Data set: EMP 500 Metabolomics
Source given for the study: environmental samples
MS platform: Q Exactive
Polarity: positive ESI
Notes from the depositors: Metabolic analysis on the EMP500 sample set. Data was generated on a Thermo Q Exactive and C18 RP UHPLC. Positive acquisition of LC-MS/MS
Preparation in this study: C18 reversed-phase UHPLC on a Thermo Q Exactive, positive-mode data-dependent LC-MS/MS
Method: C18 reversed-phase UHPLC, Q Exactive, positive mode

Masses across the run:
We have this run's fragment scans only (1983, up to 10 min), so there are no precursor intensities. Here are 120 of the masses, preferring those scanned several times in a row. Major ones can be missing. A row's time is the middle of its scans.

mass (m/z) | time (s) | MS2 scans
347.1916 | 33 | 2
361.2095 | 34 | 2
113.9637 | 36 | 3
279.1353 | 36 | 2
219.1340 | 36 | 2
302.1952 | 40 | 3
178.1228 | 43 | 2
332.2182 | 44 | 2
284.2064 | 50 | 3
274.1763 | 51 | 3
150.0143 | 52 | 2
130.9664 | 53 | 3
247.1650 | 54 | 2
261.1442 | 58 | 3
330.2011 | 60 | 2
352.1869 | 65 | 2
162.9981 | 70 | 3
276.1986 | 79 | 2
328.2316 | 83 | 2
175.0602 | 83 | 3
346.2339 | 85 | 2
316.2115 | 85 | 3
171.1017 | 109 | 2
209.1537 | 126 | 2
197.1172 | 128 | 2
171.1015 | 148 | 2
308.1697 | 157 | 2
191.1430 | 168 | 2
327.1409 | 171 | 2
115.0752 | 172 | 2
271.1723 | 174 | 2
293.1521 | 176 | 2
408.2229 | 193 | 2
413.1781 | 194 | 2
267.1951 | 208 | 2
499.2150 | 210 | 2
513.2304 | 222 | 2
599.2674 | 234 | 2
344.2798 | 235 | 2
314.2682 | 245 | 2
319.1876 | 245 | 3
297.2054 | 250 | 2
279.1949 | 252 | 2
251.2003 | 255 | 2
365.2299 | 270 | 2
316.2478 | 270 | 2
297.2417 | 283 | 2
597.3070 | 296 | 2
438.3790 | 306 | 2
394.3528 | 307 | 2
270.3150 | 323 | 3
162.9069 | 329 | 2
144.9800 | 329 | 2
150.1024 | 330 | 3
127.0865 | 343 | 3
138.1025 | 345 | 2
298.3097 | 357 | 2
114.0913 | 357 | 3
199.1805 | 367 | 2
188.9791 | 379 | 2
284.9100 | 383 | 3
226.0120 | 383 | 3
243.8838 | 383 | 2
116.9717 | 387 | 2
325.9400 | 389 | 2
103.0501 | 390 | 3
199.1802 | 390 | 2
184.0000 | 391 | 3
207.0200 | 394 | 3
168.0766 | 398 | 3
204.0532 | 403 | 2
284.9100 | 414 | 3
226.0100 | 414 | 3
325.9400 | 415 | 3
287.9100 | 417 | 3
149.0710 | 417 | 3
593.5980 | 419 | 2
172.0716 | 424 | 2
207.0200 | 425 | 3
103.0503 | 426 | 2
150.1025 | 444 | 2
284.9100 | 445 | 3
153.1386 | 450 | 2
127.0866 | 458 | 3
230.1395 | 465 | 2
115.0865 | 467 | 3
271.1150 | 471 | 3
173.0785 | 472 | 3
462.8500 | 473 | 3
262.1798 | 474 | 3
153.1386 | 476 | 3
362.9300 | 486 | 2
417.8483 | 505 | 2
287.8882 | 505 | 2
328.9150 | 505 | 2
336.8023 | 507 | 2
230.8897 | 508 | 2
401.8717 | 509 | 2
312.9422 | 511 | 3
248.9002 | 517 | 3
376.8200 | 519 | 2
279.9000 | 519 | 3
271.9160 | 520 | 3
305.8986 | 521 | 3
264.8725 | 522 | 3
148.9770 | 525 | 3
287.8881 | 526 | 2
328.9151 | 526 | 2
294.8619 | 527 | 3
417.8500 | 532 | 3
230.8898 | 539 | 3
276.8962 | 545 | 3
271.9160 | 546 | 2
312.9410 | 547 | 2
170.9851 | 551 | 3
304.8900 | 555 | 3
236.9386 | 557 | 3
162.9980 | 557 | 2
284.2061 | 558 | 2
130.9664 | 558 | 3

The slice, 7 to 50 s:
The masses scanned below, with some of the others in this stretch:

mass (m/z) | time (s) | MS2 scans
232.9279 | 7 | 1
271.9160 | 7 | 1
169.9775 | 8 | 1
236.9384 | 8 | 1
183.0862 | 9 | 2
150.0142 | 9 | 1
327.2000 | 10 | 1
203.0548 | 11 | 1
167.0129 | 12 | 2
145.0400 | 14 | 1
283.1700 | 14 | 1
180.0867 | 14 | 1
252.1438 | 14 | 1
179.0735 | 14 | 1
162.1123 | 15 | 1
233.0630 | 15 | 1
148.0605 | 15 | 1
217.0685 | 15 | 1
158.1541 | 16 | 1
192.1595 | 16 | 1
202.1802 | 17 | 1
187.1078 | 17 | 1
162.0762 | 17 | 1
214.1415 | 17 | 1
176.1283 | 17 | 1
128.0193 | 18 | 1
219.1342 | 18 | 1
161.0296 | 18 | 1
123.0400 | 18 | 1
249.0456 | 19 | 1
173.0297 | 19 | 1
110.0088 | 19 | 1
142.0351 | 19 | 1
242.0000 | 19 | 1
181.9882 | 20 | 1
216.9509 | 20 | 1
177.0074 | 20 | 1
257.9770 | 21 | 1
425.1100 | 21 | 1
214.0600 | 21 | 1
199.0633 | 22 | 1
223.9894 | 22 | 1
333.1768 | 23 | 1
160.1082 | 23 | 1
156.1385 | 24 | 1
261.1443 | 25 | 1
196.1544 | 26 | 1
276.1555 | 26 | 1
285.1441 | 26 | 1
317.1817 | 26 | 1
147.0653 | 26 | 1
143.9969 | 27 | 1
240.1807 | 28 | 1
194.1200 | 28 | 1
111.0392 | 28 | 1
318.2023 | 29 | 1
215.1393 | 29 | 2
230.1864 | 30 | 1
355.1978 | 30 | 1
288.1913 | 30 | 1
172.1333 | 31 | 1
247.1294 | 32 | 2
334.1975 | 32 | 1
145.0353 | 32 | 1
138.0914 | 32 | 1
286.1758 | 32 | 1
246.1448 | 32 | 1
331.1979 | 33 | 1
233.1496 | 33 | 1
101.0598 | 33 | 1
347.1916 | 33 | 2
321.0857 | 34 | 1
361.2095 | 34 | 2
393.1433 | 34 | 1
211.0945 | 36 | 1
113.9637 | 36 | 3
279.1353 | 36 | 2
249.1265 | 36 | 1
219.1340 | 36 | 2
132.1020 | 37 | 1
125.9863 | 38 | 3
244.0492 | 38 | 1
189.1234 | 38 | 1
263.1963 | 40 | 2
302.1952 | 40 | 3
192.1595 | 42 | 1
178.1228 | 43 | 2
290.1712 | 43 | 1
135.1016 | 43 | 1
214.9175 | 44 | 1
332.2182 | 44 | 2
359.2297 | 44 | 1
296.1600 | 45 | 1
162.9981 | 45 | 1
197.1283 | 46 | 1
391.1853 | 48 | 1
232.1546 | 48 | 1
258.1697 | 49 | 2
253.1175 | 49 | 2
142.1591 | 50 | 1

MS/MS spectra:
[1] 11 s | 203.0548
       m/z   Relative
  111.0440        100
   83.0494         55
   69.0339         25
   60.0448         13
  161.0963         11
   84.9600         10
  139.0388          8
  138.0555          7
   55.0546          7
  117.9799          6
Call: Likely formula C8H10O6 ([M+H]+, ion C8H11O6+). (p = 0.76).
Peak assignments:
- 139.0388 = C7H7O3+ (loss of CH2O2 + H2O)
- 111.0440 = C6H7O2+ (loss of C2H4O4)
- 83.0494 = C5H7O+
- 69.0339 = C4H5O+
- 55.0546 = C4H7+

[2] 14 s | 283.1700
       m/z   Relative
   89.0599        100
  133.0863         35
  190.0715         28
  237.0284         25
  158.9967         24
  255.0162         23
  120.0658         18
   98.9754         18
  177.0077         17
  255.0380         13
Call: By mass alone: 133.0863 C6H13O3+, 120.0658 C4H10NO3+, 89.0599 C4H9O2+. Possible markers: 133.0863 (polyethylene glycol unit), 89.0599 (polyethylene glycol unit). Formula: undetermined. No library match.

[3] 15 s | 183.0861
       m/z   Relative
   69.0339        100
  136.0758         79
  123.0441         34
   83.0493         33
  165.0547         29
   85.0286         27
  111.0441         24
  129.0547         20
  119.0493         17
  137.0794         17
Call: Tentatively Mannitol, OCC(O)C(O)C(O)C(O)CO or a related isomer (C6H14O6, [M+H]+). (p = 0.58).
Peak assignments:
- 129.0547 = C6H9O3+ (loss of 3 H2O)
- 111.0441 = C6H7O2+
- 85.0286 = C4H5O2+
- 83.0493 = C5H7O+
- 69.0339 = C4H5O+

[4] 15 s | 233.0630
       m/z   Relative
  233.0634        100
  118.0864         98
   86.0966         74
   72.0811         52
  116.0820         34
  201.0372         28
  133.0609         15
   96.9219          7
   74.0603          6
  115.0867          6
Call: Mass differences fit CH4O to 201.0372. By mass alone: 74.0603 C3H8NO+. Formula: undetermined. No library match.

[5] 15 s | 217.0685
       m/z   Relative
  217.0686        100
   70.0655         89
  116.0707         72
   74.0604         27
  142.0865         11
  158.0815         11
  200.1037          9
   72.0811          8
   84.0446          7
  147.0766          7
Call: By mass alone: 147.0766 C5H11N2O3+, 84.0446 C4H6NO+, 74.0604 C3H8NO+, 70.0655 C4H8N+. Possible markers: 70.0655 (proline immonium). Formula: undetermined. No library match.

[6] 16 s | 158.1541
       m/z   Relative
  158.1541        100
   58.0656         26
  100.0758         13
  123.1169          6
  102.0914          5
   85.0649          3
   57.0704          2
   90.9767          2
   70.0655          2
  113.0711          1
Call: [M+H]+ of C9H19NO; best candidate, uncertain: 2,2,6,6-Tetramethyl-4-piperidinol, CC1(C)CC(O)CC(C)(C)N1. (p = 0.60).
Peak assignments:
- 158.1541 = precursor
- 123.1169 = C9H15+ (loss of H2O + NH3)
- 102.0914 = C5H12NO+ (loss of C4H8)
- 100.0758 = C5H10NO+ (loss of C4H10)
- 85.0649 = C5H9O+ (loss of C4H11N)
- 70.0655 = C4H8N+ (loss of C5H12O)
- 58.0656 = C3H8N+
- 57.0704 = C4H9+
Candidates for C9H19NO [M+H]+, with the chance of each:
- 2,2,6,6-Tetramethyl-4-piperidinol, CC1(C)CC(O)CC(C)(C)N1, p=0.60
- other, p=0.40

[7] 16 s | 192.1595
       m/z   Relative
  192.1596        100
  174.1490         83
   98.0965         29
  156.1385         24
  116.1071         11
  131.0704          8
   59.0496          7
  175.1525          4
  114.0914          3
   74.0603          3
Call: [M+H]+ of Triisopropanolamine (C9H21NO3); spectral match. CC(O)CN(CC(C)O)CC(C)O.
Peak assignments:
- 192.1596 = precursor
- 174.1490 = C9H20NO2+ (loss of H2O)
- 156.1385 = C9H18NO+ (loss of 2 H2O)
- 116.1071 = C6H14NO+ (loss of C3H8O2)
- 114.0914 = C6H12NO+
- 98.0965 = C6H12N+
- 59.0496 = C3H7O+

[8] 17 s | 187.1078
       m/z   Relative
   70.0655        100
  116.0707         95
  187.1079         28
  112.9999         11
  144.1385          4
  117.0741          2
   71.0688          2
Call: [M+H]+ of C8H14N2O3; probably Alanyl-proline, CC(N)C(=O)N1CCCC1C(=O)O or a near isomer. (p = 0.72).
Peak assignments:
- 187.1079 = precursor
- 116.0707 = C5H10NO2+ (loss of C3H5NO)
- 70.0655 = C4H8N+

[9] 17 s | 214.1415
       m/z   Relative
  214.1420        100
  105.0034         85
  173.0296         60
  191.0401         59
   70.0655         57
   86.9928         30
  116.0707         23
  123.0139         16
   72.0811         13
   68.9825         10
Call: Elutes with scan 7, and together they fit one molecule, C9H21NO3, as [M+H]+ there and [M+Na]+ here. So this ion is probably C9H21NNaO3+.

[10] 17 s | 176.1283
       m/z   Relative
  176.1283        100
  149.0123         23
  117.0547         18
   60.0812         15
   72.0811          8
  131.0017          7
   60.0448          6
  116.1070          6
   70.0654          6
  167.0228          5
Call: Likely formula C8H17NO3 ([M+H]+, ion C8H18NO3+). (p = 0.79).
Peak assignments:
- 176.1283 = precursor
- 117.0547 = C5H9O3+ (loss of C3H9N)
- 116.1070 = C6H14NO+ (loss of C2H4O2)
- 72.0811 = C4H10N+
- 70.0654 = C4H8N+
- 60.0812 = C3H10N+
- 60.0448 = C2H6NO+

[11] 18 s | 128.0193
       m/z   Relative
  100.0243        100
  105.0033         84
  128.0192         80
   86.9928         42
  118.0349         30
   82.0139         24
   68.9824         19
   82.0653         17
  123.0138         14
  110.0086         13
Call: Probably not a sample metabolite as such: magnesium adduct ion, MgC3H6NO3+. (p = 0.73)

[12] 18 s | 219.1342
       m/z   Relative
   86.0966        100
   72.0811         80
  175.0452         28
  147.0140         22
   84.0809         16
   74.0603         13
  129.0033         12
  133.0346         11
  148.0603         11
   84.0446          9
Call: Likely formula C9H18N2O4 ([M+H]+, ion C9H19N2O4+). (p = 0.85). Likely class: Carboxylic acids and derivatives.
Peak assignments:
- 148.0603 = C5H10NO4+ (loss of C4H9N)
- 86.0966 = C5H12N+
- 84.0809 = C5H10N+
- 84.0446 = C4H6NO+
- 74.0603 = C3H8NO+
- 72.0811 = C4H10N+
Candidates for C9H18N2O4 [M+H]+, with the chance of each:
- Leu-Ser, CC(C)CC(N)C(=O)NC(CO)C(=O)O, p=0.05
- valylthreonine, CC(C)C(N)C(=O)NC(C(=O)O)C(C)O, p=0.05
- other, p=0.90

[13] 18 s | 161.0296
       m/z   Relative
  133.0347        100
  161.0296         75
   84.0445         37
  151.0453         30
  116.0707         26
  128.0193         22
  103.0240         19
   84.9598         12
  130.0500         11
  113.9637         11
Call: Probably not a sample metabolite as such: magnesium adduct ion, MgC4H9O5+. This scan alone may not settle the call. (p = 0.92)

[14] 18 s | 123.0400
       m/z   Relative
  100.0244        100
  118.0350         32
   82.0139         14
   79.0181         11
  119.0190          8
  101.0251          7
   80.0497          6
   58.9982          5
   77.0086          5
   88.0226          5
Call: Probably not a sample metabolite as such: magnesium adduct ion, MgC4H7N2O+. (p = 0.60)

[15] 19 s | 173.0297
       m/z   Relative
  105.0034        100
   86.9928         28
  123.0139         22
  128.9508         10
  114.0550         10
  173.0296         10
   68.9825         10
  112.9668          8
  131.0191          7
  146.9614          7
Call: Formula: undetermined. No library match.

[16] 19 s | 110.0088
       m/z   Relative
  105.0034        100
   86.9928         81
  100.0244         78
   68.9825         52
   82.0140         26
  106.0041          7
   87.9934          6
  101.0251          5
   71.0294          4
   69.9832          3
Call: Probably not a sample metabolite as such: magnesium adduct ion, MgC3H4NO2+. (p = 0.96)

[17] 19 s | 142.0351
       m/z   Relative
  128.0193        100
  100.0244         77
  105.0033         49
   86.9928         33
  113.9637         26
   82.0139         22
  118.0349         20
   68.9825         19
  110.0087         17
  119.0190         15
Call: Mass differences fit CH4O to 110.0087, C2H2O to 100.0244, C2H4O2 to 82.0139. Formula: undetermined. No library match.

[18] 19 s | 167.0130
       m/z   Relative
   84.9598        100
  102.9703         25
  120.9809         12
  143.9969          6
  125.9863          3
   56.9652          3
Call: Reads as inorganic or metal-containing ion. (p = 0.80)

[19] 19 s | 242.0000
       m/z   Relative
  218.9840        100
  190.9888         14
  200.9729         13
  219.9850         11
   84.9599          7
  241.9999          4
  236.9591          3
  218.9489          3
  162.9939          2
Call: Reads as inorganic or metal-containing ion. (p = 0.80)

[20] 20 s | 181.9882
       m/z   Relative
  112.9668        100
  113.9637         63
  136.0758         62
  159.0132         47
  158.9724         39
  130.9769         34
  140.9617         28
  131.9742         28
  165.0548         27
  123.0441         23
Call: Reads as inorganic or metal-containing ion. (p = 0.80)

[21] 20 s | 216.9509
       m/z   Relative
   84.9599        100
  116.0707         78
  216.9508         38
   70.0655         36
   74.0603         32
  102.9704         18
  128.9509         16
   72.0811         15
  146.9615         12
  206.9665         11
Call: Formula: undetermined. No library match.

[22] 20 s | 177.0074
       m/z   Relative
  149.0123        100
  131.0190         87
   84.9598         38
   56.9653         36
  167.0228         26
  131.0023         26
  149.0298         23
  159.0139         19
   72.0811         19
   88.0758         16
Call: Probably not a sample metabolite as such: calcium adduct ion, CaC4H9O5+. This scan alone may not settle the call. (p = 0.83)

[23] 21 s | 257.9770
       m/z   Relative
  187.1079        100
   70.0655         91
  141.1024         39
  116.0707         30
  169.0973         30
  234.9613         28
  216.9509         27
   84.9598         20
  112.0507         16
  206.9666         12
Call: Reads as inorganic or metal-containing ion. This scan alone may not settle the call. (p = 0.78)

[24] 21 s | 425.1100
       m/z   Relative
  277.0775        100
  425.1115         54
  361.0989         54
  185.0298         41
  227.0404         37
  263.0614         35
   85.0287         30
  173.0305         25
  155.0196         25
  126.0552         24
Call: By mass alone: 126.0552 C6H8NO2+, 85.0287 C4H5O2+. Formula: undetermined. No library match.

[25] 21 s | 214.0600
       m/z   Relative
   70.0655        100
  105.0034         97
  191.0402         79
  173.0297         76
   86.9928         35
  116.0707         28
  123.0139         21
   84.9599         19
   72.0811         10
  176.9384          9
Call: Formula: undetermined. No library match.

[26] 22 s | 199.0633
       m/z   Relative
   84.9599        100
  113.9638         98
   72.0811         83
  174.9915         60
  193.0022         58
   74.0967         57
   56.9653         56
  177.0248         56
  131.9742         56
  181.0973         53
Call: By mass alone: 72.0811 C4H10N+. Formula: undetermined. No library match.

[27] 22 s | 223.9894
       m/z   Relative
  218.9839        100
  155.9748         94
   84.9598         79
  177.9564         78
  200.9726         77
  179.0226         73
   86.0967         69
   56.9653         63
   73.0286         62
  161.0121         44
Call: Reads as inorganic or metal-containing ion. This scan alone may not settle the call. (p = 0.73)

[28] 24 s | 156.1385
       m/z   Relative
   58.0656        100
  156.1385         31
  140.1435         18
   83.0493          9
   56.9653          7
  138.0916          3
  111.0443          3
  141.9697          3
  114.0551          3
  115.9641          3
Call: [M+H]+ of C9H17NO; best candidate, uncertain: Triacetonamine, CC1(C)CC(=O)CC(C)(C)N1. (p = 0.63).
Peak assignments:
- 156.1385 = precursor
- 83.0493 = C5H7O+ (loss of C4H11N)
- 58.0656 = C3H8N+ (loss of C6H10O)
Candidates for C9H17NO [M+H]+, with the chance of each:
- Triacetonamine, CC1(C)CC(=O)CC(C)(C)N1, p=0.63
- 2,2,6,6-tetramethylpiperidin-3-one, CC1(C)CCC(=O)C(C)(C)N1, p=0.03
- other, p=0.34

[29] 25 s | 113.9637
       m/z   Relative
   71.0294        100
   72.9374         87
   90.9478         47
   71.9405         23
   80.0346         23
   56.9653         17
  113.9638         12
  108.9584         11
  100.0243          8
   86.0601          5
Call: Probably not a sample metabolite as such: iron adduct ion, FeC2H4NO+. This scan alone may not settle the call. (p = 0.95)

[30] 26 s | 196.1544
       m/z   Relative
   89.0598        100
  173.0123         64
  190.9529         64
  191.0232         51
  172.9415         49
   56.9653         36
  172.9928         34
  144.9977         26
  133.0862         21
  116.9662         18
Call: [M+NH4]+ of C8H18O4; best candidate, uncertain: 2-[2-(2-Ethoxyethoxy)ethoxy]ethanol, CCOCCOCCOCCO. Much of the strong signal is not assigned to this ion.

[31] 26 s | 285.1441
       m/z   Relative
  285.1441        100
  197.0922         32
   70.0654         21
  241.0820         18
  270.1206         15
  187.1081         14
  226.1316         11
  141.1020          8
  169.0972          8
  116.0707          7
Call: [M+H]+ of C13H20N2O5; best candidate, uncertain: Palythene, CC=CN=C1CC(O)(CO)CC(NCC(=O)O)=C1OC. (p = 0.69). Likely class: Carboxylic acids and derivatives.
Peak assignments:
- 285.1441 = precursor
- 270.1206 = C12H18N2O5+•
- 241.0820 = C10H13N2O5+ (loss of C3H8)
- 226.1316 = C11H18N2O3+•
- 197.0922 = C9H13N2O3+ (loss of C4H8O2)
- 187.1081 = C8H15N2O3+ (loss of C5H6O2)
- 169.0972 = C8H13N2O2+
- 141.1020 = C7H13N2O+
- 116.0707 = C5H10NO2+
- 70.0654 = C4H8N+
Candidates for C13H20N2O5 [M+H]+, with the chance of each:
- Palythene, CC=CN=C1CC(O)(CO)CC(NCC(=O)O)=C1OC, p=0.69
- COC1=C(NCC(=O)O)CCCCCC1=NCC(=O)O, p=0.04
- other, p=0.27

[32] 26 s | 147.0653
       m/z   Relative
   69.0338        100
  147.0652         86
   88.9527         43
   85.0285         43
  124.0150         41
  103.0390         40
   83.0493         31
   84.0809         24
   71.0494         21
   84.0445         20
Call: Mass differences fit CH2O2 + H2O to 83.0493. By mass alone: 103.0390 C4H7O3+, 85.0285 C4H5O2+, 84.0809 C5H10N+, 84.0445 C4H6NO+, 83.0493 C5H7O+, 71.0494 C4H7O+, 69.0338 C4H5O+. Possible markers: 84.0809 (lysine or pipecolate immonium), 84.0445 (glutamate or glutamine fragment). Formula: undetermined. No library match.

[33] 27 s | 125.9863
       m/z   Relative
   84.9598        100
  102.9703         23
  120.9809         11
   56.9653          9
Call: Probably not a sample metabolite as such: calcium adduct ion, CaC3H4NO2+. (p = 0.65)

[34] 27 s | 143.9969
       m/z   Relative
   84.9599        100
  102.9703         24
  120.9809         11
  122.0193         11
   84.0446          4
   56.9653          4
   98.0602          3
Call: Reads as inorganic or metal-containing ion. (p = 0.80)

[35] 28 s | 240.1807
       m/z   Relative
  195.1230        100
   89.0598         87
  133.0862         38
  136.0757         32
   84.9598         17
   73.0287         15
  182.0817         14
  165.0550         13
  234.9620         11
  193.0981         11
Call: Likely 3,6,9,12-Tetraoxatetradecan-1-ol, CCOCCOCCOCCOCCO (C10H22O5, [M+NH4]+). (p = 0.72). Likely class: Organooxygen compounds. This scan alone may not settle the call.
Peak assignments:
- 195.1230 = C8H19O5+ (loss of C2H7N)
- 89.0598 = C4H9O2+
- 73.0287 = C3H5O2+
Candidates for C10H22O5 [M+NH4]+, with the chance of each:
- 3,6,9,12-Tetraoxatetradecan-1-ol, CCOCCOCCOCCOCCO, p=0.72
- other, p=0.28

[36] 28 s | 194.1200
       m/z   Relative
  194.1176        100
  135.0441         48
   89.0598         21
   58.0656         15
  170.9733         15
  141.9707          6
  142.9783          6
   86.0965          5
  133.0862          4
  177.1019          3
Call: Likely formula C11H15NO2 ([M+H]+, ion C11H16NO2+). (p = 0.81).
Peak assignments:
- 194.1176 = precursor
- 135.0441 = C8H7O2+ (loss of C3H9N)
- 86.0965 = C5H12N+
- 58.0656 = C3H8N+
Candidates for C11H15NO2 [M+H]+, with the chance of each:
- Butyl 4-aminobenzoate, CCCCOC(=O)c1ccc(N)cc1, p=0.20
- pentyl pyridine-4-carboxylate, CCCCCOC(=O)c1ccncc1, p=0.04
- other, p=0.76

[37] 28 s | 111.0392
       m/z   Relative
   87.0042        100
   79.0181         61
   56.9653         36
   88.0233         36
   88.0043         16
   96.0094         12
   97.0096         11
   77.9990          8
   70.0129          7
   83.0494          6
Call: Formula: undetermined. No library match.

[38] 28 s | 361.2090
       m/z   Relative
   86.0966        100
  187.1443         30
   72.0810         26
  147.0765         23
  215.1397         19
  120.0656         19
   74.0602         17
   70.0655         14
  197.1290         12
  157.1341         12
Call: Tentatively Leu-Gln-Thr, CC(C)CC(N)C(=O)NC(CCC(N)=O)C(=O)NC(C(=O)O)C(C)O or a related isomer (C15H28N4O6, [M+H]+). (p = 0.52).
Peak assignments:
- 215.1397 = C10H19N2O3+
- 197.1290 = C10H17N2O2+
- 187.1443 = C9H19N2O2+
- 157.1341 = C8H17N2O+
- 147.0765 = C5H11N2O3+
- 120.0656 = C4H10NO3+
- 86.0966 = C5H12N+
- 74.0602 = C3H8NO+
- 72.0810 = C4H10N+
- 70.0655 = C4H8N+
Candidates for C15H28N4O6 [M+H]+, with the chance of each:
- Leu-Gln-Thr, CC(C)CC(N)C(=O)NC(CCC(N)=O)C(=O)NC(C(=O)O)C(C)O, p=0.33
- Leu-Thr-Gln, CC(C)CC(N)C(=O)NC(C(=O)NC(CCC(N)=O)C(=O)O)C(C)O, p=0.05
- Ile-Gln-Thr, CCC(C)C(N)C(=O)NC(CCC(N)=O)C(=O)NC(C(=O)O)C(C)O, p=0.05
- other, p=0.57

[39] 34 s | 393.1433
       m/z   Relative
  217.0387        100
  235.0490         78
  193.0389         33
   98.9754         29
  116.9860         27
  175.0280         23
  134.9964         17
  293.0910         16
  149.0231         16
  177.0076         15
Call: Probably not a sample metabolite as such: calcium adduct ion, CaC15H29O9+. (p = 0.76)

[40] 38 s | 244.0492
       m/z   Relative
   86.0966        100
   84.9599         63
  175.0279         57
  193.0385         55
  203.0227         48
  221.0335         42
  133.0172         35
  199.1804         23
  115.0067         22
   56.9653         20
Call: Probably not a sample metabolite as such: calcium adduct ion, CaC8H14NO5+. (p = 0.81)

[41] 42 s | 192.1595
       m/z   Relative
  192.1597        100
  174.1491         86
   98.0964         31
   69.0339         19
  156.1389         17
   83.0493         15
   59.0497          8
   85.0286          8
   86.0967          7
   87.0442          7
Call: Likely Triisopropanolamine, CC(O)CN(CC(C)O)CC(C)O (C9H21NO3, [M+H]+). (p = 0.80). Likely class: Organonitrogen compounds.
Peak assignments:
- 192.1597 = precursor
- 174.1491 = C9H20NO2+ (loss of H2O)
- 156.1389 = C9H18NO+ (loss of 2 H2O)
- 98.0964 = C6H12N+
- 87.0442 = C4H7O2+
- 86.0967 = C5H12N+
- 85.0286 = C4H5O2+
- 83.0493 = C5H7O+
- 69.0339 = C4H5O+
- 59.0497 = C3H7O+
Candidates for C9H21NO3 [M+H]+, with the chance of each:
- Triisopropanolamine, CC(O)CN(CC(C)O)CC(C)O, p=0.80
- other, p=0.20

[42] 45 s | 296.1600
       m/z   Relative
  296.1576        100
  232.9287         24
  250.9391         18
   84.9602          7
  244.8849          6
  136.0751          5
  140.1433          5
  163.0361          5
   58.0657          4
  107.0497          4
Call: By mass alone: 140.1433 C9H18N+, 107.0497 C7H7O+, 58.0657 C3H8N+. Formula: undetermined. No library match.

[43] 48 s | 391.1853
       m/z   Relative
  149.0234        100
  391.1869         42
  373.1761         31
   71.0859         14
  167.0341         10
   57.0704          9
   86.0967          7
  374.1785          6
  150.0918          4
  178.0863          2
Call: Mass differences fit H2O to 373.1761. Ranked ion formulas (unconfirmed): C20H27N2O6+ 0.72. The first would be C20H26N2O6 as [M+H]+. Under C20H27N2O6+: fragments: 373.1761 C20H25N2O5+, 167.0341 C8H7O4+, 150.0918 C9H12NO+, 149.0234 C8H5O3+, 86.0967 C5H12N+, 71.0859 C5H11+, 57.0704 C4H9+. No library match.

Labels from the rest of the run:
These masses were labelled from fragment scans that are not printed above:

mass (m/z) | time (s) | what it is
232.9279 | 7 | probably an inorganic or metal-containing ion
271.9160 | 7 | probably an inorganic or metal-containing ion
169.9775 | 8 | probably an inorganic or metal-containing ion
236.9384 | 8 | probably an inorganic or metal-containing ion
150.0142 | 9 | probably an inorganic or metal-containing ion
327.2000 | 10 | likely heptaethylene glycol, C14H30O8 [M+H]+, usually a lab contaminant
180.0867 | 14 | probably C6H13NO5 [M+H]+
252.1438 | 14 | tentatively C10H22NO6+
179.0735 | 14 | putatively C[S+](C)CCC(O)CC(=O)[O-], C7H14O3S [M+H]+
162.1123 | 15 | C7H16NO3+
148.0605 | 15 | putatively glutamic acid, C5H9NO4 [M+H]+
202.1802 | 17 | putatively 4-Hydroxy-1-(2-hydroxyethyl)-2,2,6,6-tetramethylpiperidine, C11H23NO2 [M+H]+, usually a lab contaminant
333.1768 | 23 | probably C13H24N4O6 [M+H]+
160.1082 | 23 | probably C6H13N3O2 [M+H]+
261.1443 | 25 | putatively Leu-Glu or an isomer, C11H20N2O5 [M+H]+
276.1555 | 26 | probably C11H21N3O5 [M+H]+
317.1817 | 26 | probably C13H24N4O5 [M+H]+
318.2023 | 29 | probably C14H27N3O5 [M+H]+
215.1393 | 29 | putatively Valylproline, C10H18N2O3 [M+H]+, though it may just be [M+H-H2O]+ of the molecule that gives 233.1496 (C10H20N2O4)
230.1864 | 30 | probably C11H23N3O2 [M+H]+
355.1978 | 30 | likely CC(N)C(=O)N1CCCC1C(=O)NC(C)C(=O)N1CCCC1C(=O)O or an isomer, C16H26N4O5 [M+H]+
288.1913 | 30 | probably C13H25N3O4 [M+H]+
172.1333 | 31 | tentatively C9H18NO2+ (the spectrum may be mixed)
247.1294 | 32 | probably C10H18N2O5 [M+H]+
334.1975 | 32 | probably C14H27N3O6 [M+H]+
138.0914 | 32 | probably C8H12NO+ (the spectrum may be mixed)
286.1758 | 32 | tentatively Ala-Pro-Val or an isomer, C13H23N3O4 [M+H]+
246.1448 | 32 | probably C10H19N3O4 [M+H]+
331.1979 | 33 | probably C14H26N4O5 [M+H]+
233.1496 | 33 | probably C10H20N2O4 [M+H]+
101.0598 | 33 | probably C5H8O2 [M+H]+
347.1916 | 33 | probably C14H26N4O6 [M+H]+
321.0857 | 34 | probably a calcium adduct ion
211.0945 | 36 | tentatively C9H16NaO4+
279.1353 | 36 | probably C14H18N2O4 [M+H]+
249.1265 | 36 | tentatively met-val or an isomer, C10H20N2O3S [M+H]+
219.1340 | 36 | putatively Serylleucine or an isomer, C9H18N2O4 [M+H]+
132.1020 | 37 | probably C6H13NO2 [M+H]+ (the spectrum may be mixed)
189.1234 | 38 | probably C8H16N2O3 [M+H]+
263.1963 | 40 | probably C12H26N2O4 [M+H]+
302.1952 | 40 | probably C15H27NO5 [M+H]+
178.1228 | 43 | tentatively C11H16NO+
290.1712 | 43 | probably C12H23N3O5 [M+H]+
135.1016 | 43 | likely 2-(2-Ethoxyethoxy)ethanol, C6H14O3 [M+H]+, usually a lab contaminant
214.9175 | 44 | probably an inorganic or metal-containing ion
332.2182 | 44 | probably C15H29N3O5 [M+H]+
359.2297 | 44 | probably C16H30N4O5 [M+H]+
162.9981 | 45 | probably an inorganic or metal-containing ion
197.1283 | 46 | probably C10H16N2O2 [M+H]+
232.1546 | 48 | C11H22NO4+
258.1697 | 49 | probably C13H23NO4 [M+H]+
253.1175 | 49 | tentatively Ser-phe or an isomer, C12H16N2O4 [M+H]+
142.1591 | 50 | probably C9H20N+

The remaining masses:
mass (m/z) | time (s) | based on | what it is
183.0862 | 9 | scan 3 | tentatively Mannitol or an isomer, C6H14O6 [M+H]+
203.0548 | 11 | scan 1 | probably C8H10O6 [M+H]+
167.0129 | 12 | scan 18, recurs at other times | probably an inorganic or metal-containing ion (perhaps background, or a peak's tail)
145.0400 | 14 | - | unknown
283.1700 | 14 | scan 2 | unknown
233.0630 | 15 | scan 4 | unknown
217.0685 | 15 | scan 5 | unknown
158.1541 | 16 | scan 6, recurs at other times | tentatively 2,2,6,6-Tetramethyl-4-piperidinol, C9H19NO [M+H]+, usually a lab contaminant (perhaps background, or a peak's tail)
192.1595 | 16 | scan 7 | putatively Triisopropanolamine, C9H21NO3 [M+H]+, usually a lab contaminant
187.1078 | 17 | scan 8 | likely Alanyl-proline or an isomer, C8H14N2O3 [M+H]+
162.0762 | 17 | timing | probably [M+H-H2O]+ of the molecule that gives 180.0867 (C6H13NO5)
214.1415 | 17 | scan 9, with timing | probably [M+Na]+ of the molecule that gives 192.1595 (putatively Triisopropanolamine), usually a lab contaminant
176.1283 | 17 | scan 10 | probably C8H17NO3 [M+H]+
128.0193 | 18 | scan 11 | probably a magnesium adduct ion
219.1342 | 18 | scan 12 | probably C9H18N2O4 [M+H]+
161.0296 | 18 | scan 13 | probably a magnesium adduct ion
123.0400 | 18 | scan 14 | probably a magnesium adduct ion
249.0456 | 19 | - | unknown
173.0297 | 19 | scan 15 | unknown
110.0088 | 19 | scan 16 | probably a magnesium adduct ion
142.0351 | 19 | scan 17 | unknown
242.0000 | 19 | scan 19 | probably an inorganic or metal-containing ion
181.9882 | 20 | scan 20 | probably an inorganic or metal-containing ion
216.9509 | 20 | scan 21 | unknown
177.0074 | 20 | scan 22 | probably a calcium adduct ion
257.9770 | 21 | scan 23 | probably an inorganic or metal-containing ion
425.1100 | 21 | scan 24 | unknown
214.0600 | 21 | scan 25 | unknown
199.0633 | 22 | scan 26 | unknown
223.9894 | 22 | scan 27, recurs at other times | probably an inorganic or metal-containing ion (perhaps background, or a peak's tail)
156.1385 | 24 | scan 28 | tentatively Triacetonamine, C9H17NO [M+H]+, usually a lab contaminant
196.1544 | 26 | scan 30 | tentatively 2-[2-(2-Ethoxyethoxy)ethoxy]ethanol, C8H18O4 [M+NH4]+ (the spectrum may be mixed), usually a lab contaminant
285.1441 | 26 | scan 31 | tentatively Palythene, C13H20N2O5 [M+H]+
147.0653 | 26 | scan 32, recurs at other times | unknown (perhaps background, or a peak's tail)
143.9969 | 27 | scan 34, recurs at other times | probably an inorganic or metal-containing ion (perhaps background, or a peak's tail)
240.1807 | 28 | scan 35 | likely 3,6,9,12-Tetraoxatetradecan-1-ol, C10H22O5 [M+NH4]+, usually a lab contaminant
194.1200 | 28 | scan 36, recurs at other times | probably C11H15NO2 [M+H]+ (perhaps background, or a peak's tail)
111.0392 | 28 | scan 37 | unknown
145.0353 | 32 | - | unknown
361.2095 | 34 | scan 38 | tentatively Leu-Gln-Thr or an isomer, C15H28N4O6 [M+H]+
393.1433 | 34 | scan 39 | probably a calcium adduct ion
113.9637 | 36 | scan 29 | probably an iron adduct ion
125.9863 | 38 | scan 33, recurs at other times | probably a calcium adduct ion (perhaps background, or a peak's tail)
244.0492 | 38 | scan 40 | probably a calcium adduct ion
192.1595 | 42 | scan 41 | likely Triisopropanolamine, C9H21NO3 [M+H]+, usually a lab contaminant
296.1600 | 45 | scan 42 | unknown
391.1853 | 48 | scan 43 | unknown

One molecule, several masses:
- At 14 s, 2 masses probably come from one molecule, C6H13NO5: 180.0867 [M+H]+ and 162.0762 [M+H-H2O]+.
- At 16 s, 2 masses probably come from one molecule, putatively Triisopropanolamine (C9H21NO3), usually a lab contaminant: 192.1595 [M+H]+ and 214.1415 [M+Na]+.